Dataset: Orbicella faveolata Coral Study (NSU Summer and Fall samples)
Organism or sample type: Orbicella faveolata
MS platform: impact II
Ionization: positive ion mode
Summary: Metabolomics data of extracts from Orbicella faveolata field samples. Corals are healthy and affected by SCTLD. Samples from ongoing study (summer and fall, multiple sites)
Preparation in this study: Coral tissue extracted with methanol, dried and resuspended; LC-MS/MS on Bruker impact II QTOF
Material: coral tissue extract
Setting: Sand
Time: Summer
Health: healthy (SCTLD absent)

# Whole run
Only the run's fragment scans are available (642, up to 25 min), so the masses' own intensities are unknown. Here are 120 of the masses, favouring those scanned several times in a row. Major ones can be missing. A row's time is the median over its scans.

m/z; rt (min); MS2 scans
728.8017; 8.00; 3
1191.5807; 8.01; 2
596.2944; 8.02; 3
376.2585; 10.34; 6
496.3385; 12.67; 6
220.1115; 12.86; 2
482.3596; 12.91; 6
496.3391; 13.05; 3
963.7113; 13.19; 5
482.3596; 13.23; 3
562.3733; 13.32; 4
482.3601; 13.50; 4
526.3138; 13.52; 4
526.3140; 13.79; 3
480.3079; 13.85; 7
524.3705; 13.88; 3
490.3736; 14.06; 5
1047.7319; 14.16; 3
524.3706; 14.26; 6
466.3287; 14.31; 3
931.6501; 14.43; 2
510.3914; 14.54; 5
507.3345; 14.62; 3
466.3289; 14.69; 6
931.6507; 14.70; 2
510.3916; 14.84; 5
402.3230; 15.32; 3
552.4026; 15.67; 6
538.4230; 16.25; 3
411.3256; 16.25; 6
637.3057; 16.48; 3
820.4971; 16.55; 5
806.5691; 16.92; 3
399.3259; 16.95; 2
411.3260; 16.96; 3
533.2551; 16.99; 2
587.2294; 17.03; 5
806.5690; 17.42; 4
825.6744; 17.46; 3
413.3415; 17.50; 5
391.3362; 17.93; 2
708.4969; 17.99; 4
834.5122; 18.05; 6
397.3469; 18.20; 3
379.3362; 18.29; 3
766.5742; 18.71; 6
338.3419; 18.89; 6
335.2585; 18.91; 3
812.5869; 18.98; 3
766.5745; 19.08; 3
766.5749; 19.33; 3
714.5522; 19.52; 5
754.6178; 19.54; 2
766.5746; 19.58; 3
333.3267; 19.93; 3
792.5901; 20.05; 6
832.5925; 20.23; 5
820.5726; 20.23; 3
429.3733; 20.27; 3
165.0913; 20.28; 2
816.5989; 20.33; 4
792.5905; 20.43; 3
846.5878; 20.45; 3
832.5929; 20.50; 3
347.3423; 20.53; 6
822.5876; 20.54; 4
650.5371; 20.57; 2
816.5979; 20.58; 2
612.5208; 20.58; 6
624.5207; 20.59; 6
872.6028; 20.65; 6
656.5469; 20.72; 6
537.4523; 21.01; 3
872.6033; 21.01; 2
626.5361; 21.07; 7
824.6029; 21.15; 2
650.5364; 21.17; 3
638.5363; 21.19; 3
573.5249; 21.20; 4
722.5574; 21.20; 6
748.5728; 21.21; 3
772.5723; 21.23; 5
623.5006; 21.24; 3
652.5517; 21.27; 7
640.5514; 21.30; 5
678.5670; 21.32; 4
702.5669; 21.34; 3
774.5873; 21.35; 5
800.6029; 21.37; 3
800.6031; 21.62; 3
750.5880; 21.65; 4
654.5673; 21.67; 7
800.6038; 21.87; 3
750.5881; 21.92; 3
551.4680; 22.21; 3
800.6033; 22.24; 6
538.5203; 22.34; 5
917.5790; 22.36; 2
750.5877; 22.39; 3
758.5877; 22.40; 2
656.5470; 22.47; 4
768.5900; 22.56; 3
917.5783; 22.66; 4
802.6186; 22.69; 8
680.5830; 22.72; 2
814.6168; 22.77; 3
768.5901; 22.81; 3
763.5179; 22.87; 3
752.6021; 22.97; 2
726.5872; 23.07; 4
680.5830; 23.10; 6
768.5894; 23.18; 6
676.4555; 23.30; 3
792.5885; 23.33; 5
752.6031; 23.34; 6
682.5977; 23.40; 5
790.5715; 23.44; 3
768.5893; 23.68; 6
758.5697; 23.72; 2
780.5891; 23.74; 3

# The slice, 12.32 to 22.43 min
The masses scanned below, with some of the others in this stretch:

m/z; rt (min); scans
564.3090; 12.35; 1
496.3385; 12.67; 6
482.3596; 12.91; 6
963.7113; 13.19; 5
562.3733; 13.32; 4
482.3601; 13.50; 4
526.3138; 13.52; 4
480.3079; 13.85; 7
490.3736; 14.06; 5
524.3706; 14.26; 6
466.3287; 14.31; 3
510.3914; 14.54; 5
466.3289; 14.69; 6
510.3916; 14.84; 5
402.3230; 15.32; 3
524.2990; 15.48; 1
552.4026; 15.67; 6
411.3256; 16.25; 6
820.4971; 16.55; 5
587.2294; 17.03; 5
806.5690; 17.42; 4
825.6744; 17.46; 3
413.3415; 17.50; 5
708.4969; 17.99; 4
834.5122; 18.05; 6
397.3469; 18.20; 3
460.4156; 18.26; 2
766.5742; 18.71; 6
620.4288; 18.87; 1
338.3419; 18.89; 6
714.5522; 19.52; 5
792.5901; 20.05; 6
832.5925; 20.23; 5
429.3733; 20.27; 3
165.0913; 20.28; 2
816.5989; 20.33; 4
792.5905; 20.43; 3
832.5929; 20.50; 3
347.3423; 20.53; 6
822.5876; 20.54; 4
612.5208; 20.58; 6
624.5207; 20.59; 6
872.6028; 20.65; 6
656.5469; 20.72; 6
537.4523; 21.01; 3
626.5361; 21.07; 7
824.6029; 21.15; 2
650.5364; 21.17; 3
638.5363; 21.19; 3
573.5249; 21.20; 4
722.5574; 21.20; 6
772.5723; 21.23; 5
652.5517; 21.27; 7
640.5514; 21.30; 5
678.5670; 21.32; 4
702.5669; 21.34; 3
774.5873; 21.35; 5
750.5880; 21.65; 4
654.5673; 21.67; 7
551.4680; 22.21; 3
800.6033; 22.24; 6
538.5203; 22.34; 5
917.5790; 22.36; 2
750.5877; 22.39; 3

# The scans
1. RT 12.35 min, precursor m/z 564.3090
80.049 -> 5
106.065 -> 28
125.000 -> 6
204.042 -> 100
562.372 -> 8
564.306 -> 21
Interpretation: Small ions: 106.065 C7H8N+, 80.049 C5H6N+. Candidate ion formulas, none certain: C30H47NO7P+ 0.31.

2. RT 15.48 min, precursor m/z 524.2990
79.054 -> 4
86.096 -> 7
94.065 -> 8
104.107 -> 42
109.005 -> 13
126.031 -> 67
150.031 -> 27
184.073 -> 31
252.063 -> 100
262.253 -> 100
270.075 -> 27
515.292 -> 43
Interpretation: Small ions: 104.107 C5H14NO+, 94.065 C6H8N+, 86.096 C5H12N+. Commonly read as 104.107 (choline), though other structures fit. Candidate ion formulas, none certain: C24H47NO9P+ 0.24.

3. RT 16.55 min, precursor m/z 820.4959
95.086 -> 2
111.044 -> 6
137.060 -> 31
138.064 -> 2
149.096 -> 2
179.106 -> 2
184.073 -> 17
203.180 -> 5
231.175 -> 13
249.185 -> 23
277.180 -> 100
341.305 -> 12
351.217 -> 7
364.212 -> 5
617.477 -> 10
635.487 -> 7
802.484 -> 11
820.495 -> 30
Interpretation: Precursor loses H2O to 802.484. Small ions: 111.044 C6H7O2+.

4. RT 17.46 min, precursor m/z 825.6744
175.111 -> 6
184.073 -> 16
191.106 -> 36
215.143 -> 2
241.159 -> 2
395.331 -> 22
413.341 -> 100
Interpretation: Ion C56H89O4+, likely [2M+H]+ of C28H44O2; structure open. Another ion of the same compound would help confirm this.
Peak formulas, by exact mass:
- 175.111 C12H15O+
- 191.106 C12H15O2+
- 395.331 C28H43O+
- 413.341 C28H45O2+

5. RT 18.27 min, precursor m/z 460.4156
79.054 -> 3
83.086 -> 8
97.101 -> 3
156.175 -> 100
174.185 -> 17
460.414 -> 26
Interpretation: Ion formula probably C30H54NO2+.
Peak formulas, by exact mass:
- 83.086 C6H11+
- 156.175 C10H22N+
- 174.185 C10H24NO+
- 460.414 C30H54NO2+ precursor

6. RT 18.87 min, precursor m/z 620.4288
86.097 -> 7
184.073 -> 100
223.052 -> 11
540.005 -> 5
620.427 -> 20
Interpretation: Likely the lipid PC 24:1 (C32H62NO8P, [M+H]+).
Peak formulas, by exact mass:
- 86.097 C5H12N+
- 223.052 C11H12O3P+
- 620.427 C32H63NO8P+ precursor

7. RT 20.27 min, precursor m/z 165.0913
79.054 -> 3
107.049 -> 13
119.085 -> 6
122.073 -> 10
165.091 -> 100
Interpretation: Ion C10H13O2+, likely [M+H]+ of C10H12O2; structure open.
Peak formulas, by exact mass:
- 79.054 C6H7+ loss of C4H6O2
- 107.049 C7H7O+ loss of C3H6O
- 119.085 C9H11+ loss of CH2O2
- 122.073 C8H10O+•
- 165.091 C10H13O2+ precursor

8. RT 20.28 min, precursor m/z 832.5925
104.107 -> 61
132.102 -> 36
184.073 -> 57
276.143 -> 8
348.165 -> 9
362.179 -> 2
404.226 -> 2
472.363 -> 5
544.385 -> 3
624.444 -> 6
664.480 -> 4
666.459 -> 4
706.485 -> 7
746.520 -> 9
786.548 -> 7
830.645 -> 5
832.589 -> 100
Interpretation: Small ions: 132.102 C6H14NO2+, 104.107 C5H14NO+. Commonly read as 104.107 (choline), though other structures fit.

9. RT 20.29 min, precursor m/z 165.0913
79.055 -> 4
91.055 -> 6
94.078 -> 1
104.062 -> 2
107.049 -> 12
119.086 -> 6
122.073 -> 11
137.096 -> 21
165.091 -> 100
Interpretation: Ion C10H13O2+, likely [M+H]+ of C10H12O2; structure open.
Peak formulas, by exact mass:
- 79.055 C6H7+ loss of C4H6O2
- 91.055 C7H7+ loss of C3H6O2
- 107.049 C7H7O+ loss of C3H6O
- 119.086 C9H11+ loss of CH2O2
- 122.073 C8H10O+•
- 137.096 C9H13O+ loss of CO
- 165.091 C10H13O2+ precursor

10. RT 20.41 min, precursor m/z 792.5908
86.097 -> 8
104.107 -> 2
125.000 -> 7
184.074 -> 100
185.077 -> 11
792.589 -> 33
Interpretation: [M+H]+ of PC O-38:6, C46H82NO7P (rule-based lipid annotation). Only the total of carbons and double bonds is known.
Peak formulas, by exact mass:
- 86.097 C5H12N+
- 125.000 C2H6O4P+
- 792.589 C46H83NO7P+ precursor

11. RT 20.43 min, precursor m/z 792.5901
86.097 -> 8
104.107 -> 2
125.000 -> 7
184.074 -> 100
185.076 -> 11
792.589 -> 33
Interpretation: [M+H]+ of PC O-38:6, C46H82NO7P (rule-based lipid annotation). Sum composition; the individual chains are not resolved.
Peak formulas, by exact mass:
- 86.097 C5H12N+
- 125.000 C2H6O4P+
- 792.589 C46H83NO7P+ precursor

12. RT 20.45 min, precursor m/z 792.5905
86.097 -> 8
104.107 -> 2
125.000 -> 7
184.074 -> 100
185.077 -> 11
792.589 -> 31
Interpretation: [M+H]+ of PC O-38:6, C46H82NO7P (rule-based lipid annotation). Only the total of carbons and double bonds is known.
Peak formulas, by exact mass:
- 86.097 C5H12N+
- 125.000 C2H6O4P+
- 792.589 C46H83NO7P+ precursor

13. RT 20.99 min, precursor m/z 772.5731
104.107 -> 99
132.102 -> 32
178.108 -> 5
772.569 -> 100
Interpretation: Ion formula probably C46H78NO8+.
Peak formulas, by exact mass:
- 104.107 C5H14NO+
- 132.102 C6H14NO2+
- 178.108 C7H16NO4+
- 772.569 C46H78NO8+ precursor

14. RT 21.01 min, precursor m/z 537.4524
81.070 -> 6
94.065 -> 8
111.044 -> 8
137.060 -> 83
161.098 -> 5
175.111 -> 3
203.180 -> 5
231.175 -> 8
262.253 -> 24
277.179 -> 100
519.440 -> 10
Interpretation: Candidate ion formulas, none certain: C33H61O5+ 0.86. Under C33H61O5+: peaks explained: 519.440 C33H59O4+, 277.179 C17H25O3+, 231.175 C16H23O+, 203.180 C15H23+, 137.060 C8H9O2+, 111.044 C6H7O2+, 81.070 C6H9+.

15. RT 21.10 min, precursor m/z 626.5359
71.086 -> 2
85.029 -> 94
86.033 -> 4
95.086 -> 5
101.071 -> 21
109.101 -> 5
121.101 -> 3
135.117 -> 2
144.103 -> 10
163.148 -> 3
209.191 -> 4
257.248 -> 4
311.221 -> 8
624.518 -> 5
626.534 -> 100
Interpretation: Candidate ion formulas, none certain: C37H72NO6+ 0.69. Under C37H72NO6+: assigned product ions: 311.221 C18H31O4+, 257.248 C16H33O2+, 209.191 C14H25O+, 109.101 C8H13+, 95.086 C7H11+, 85.029 C4H5O2+.

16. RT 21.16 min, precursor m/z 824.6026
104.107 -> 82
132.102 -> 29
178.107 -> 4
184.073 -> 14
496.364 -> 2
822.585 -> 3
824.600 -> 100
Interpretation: Ion formula probably C50H82NO8+.
Peak formulas, by exact mass:
- 104.107 C5H14NO+
- 132.102 C6H14NO2+
- 178.107 C7H16NO4+
- 824.600 C50H82NO8+ precursor

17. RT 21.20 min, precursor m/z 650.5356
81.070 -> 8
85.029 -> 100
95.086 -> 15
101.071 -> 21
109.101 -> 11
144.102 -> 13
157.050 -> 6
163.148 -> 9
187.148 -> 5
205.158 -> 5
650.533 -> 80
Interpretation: Small ions: 163.148 C12H19+, 157.050 C7H9O4+, 144.102 C7H14NO2+, 109.101 C8H13+, 101.071 C4H9N2O+, 95.086 C7H11+, 85.029 C4H5O2+, 81.070 C6H9+.

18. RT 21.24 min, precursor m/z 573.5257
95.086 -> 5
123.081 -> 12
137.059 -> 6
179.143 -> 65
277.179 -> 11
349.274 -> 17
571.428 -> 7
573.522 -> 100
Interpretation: Small ions: 123.081 C8H11O+, 95.086 C7H11+. Candidate ion formulas, none certain: C38H69O3+ 0.47.

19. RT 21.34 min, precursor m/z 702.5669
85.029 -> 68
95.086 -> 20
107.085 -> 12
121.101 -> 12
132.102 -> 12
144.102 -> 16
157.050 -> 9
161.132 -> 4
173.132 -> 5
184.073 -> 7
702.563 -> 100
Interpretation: Candidate ion formulas, none certain: C43H76NO6+ 0.81. Under C43H76NO6+: assigned ions: 173.132 C13H17+, 161.132 C12H17+, 157.050 C7H9O4+, 121.101 C9H13+, 107.085 C8H11+, 95.086 C7H11+, 85.029 C4H5O2+.

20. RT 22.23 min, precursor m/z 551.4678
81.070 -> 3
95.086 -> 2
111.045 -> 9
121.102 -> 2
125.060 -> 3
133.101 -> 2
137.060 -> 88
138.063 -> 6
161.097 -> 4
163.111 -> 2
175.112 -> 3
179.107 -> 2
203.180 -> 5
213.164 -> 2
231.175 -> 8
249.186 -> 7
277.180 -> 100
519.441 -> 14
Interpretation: Precursor loses CH4O to 519.441. Candidate ion formulas, none certain: C34H63O5+ 0.64. Under C34H63O5+: peaks explained: 519.441 C33H59O4+, 277.180 C17H25O3+, 249.186 C16H25O2+, 231.175 C16H23O+, 203.180 C15H23+, 137.060 C8H9O2+, 111.045 C6H7O2+.

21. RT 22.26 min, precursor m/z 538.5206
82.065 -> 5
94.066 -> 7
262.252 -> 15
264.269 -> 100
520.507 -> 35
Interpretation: Likely the lipid Cer 34:1;O2 (C34H67NO3, [M+H]+).
Peak formulas, by exact mass:
- 82.065 C5H8N+
- 94.066 C6H8N+
- 262.252 C18H32N+
- 264.269 C18H34N+
- 520.507 C34H66NO2+ loss of H2O

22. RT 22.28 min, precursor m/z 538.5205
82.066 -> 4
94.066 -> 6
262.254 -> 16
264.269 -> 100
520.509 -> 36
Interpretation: Likely the lipid Cer 34:1;O2 (C34H67NO3, [M+H]+).
Peak formulas, by exact mass:
- 94.066 C6H8N+
- 262.254 C18H32N+
- 264.269 C18H34N+
- 520.509 C34H66NO2+ loss of H2O

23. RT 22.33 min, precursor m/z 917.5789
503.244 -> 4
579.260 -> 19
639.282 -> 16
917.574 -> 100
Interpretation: Ion C56H77N4O7+, likely [M+H]+ of C56H76N4O7; structure open. Class: Tetrapyrroles and derivatives. A better scan would help confirm this.
Possible structures for C56H76N4O7 [M+H]+ (probability):
- C=Cc1c(C)c2cc3nc(c4c5nc(cc6[nH]c(cc1[nH]2)c(C)c6CC)C(C)=C5C(=O)OC4(OC)C(=O)OC)C(CCC(=O)OCC=C(C)CCCC(C)CCCC(C)CCCC(C)C)C3C: 0.29
- C=Cc1c2[nH]c(c1C)C=C1N=C(C(=C(O)C(=O)OC)C3=NC(=CC4=NC(=C2)C(C)=C4CC)C(C)=C3C(=O)OC)C(CCC(=O)OCC=C(C)CCCC(C)CCCC(C)CCCC(C)C)C1C: 0.20
- not listed: 0.51
Peak formulas, by exact mass:
- 579.260 C34H35N4O5+
- 639.282 C36H39N4O7+
- 917.574 C56H77N4O7+ precursor

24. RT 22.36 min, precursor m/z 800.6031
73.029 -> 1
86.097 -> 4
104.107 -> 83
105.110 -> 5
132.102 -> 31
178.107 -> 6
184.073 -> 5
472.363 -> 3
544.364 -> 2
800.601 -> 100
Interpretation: Ion formula probably C48H82NO8+.
Peak formulas, by exact mass:
- 86.097 C5H12N+
- 104.107 C5H14NO+
- 132.102 C6H14NO2+
- 178.107 C7H16NO4+
- 800.601 C48H82NO8+ precursor

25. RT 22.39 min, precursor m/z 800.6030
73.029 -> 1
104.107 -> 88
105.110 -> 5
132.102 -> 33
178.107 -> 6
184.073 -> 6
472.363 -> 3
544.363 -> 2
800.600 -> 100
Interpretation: Ion formula probably C48H82NO8+.
Peak formulas, by exact mass:
- 104.107 C5H14NO+
- 132.102 C6H14NO2+
- 178.107 C7H16NO4+
- 800.600 C48H82NO8+ precursor

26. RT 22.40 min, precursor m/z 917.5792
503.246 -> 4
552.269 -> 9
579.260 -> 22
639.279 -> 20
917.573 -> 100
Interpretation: Ion C56H77N4O7+, likely [M+H]+ of C56H76N4O7; structure open. Class: Tetrapyrroles and derivatives. A better scan would help confirm this.
Possible structures for C56H76N4O7 [M+H]+ (probability):
- C=Cc1c(C)c2cc3nc(c4c5nc(cc6[nH]c(cc1[nH]2)c(C)c6CC)C(C)=C5C(=O)OC4(OC)C(=O)OC)C(CCC(=O)OCC=C(C)CCCC(C)CCCC(C)CCCC(C)C)C3C: 0.29
- C=Cc1c2[nH]c(c1C)C=C1N=C(C(=C(O)C(=O)OC)C3=NC(=CC4=NC(=C2)C(C)=C4CC)C(C)=C3C(=O)OC)C(CCC(=O)OCC=C(C)CCCC(C)CCCC(C)CCCC(C)C)C1C: 0.20
- not listed: 0.51
Peak formulas, by exact mass:
- 552.269 C30H38N3O7+
- 579.260 C34H35N4O5+
- 639.279 C36H39N4O7+
- 917.573 C56H77N4O7+ precursor

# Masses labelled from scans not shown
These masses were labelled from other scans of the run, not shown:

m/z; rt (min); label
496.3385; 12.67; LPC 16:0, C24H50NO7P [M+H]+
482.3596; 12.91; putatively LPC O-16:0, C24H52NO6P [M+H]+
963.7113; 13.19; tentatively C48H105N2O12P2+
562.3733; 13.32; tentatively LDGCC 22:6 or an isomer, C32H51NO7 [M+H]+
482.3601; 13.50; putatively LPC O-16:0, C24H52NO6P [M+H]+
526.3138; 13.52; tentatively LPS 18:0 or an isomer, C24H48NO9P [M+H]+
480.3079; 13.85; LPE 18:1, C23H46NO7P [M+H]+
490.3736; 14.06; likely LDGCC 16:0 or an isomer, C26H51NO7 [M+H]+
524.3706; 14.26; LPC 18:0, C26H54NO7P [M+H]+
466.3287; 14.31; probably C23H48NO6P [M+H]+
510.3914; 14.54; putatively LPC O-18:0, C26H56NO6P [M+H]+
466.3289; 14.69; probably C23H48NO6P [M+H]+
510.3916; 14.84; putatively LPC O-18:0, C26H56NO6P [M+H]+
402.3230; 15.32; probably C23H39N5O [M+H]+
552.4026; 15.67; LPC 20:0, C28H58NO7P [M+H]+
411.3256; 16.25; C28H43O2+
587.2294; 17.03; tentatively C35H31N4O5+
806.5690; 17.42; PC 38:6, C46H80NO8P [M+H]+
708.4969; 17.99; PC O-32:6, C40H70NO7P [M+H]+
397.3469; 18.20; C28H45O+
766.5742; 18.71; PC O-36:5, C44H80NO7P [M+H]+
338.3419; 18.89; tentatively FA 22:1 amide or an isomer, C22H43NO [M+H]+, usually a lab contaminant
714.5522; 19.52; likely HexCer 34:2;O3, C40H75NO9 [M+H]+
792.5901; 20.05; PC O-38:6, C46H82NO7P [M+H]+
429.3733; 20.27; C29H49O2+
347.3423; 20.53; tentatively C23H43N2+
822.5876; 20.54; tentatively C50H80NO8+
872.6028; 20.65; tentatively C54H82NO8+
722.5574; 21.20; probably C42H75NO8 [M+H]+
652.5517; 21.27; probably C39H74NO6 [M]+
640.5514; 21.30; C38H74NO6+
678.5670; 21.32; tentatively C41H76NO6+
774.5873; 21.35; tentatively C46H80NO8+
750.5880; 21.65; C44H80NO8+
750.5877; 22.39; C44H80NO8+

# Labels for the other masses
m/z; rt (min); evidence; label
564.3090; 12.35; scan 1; unknown
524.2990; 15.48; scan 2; unknown
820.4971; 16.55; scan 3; unknown
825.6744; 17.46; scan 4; probably C28H44O2 [2M+H]+
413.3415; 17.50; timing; probably [M+H]+ of the molecule that gives 825.6744 (C28H44O2)
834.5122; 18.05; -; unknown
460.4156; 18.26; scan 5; tentatively C30H54NO2+
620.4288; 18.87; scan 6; likely PC 24:1, C32H62NO8P [M+H]+
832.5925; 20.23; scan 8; unknown
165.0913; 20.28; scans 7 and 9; probably C10H12O2 [M+H]+
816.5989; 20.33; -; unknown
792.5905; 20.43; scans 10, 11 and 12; PC O-38:6, C46H82NO7P [M+H]+
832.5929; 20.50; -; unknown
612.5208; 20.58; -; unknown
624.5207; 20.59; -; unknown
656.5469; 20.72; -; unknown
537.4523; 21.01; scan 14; unknown
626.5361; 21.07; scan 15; unknown
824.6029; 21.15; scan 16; tentatively C50H82NO8+
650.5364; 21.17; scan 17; unknown
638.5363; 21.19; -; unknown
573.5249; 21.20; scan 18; unknown
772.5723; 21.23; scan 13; tentatively C46H78NO8+
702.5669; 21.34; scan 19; unknown
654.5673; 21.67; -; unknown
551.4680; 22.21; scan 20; unknown
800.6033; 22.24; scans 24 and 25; tentatively C48H82NO8+
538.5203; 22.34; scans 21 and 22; likely Cer 34:1;O2, C34H67NO3 [M+H]+
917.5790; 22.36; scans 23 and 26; probably C56H76N4O7 [M+H]+

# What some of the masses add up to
- At 17.46 min, 2 masses probably come from one molecule, C28H44O2: 825.6744 [2M+H]+ and 413.3415 [M+H]+.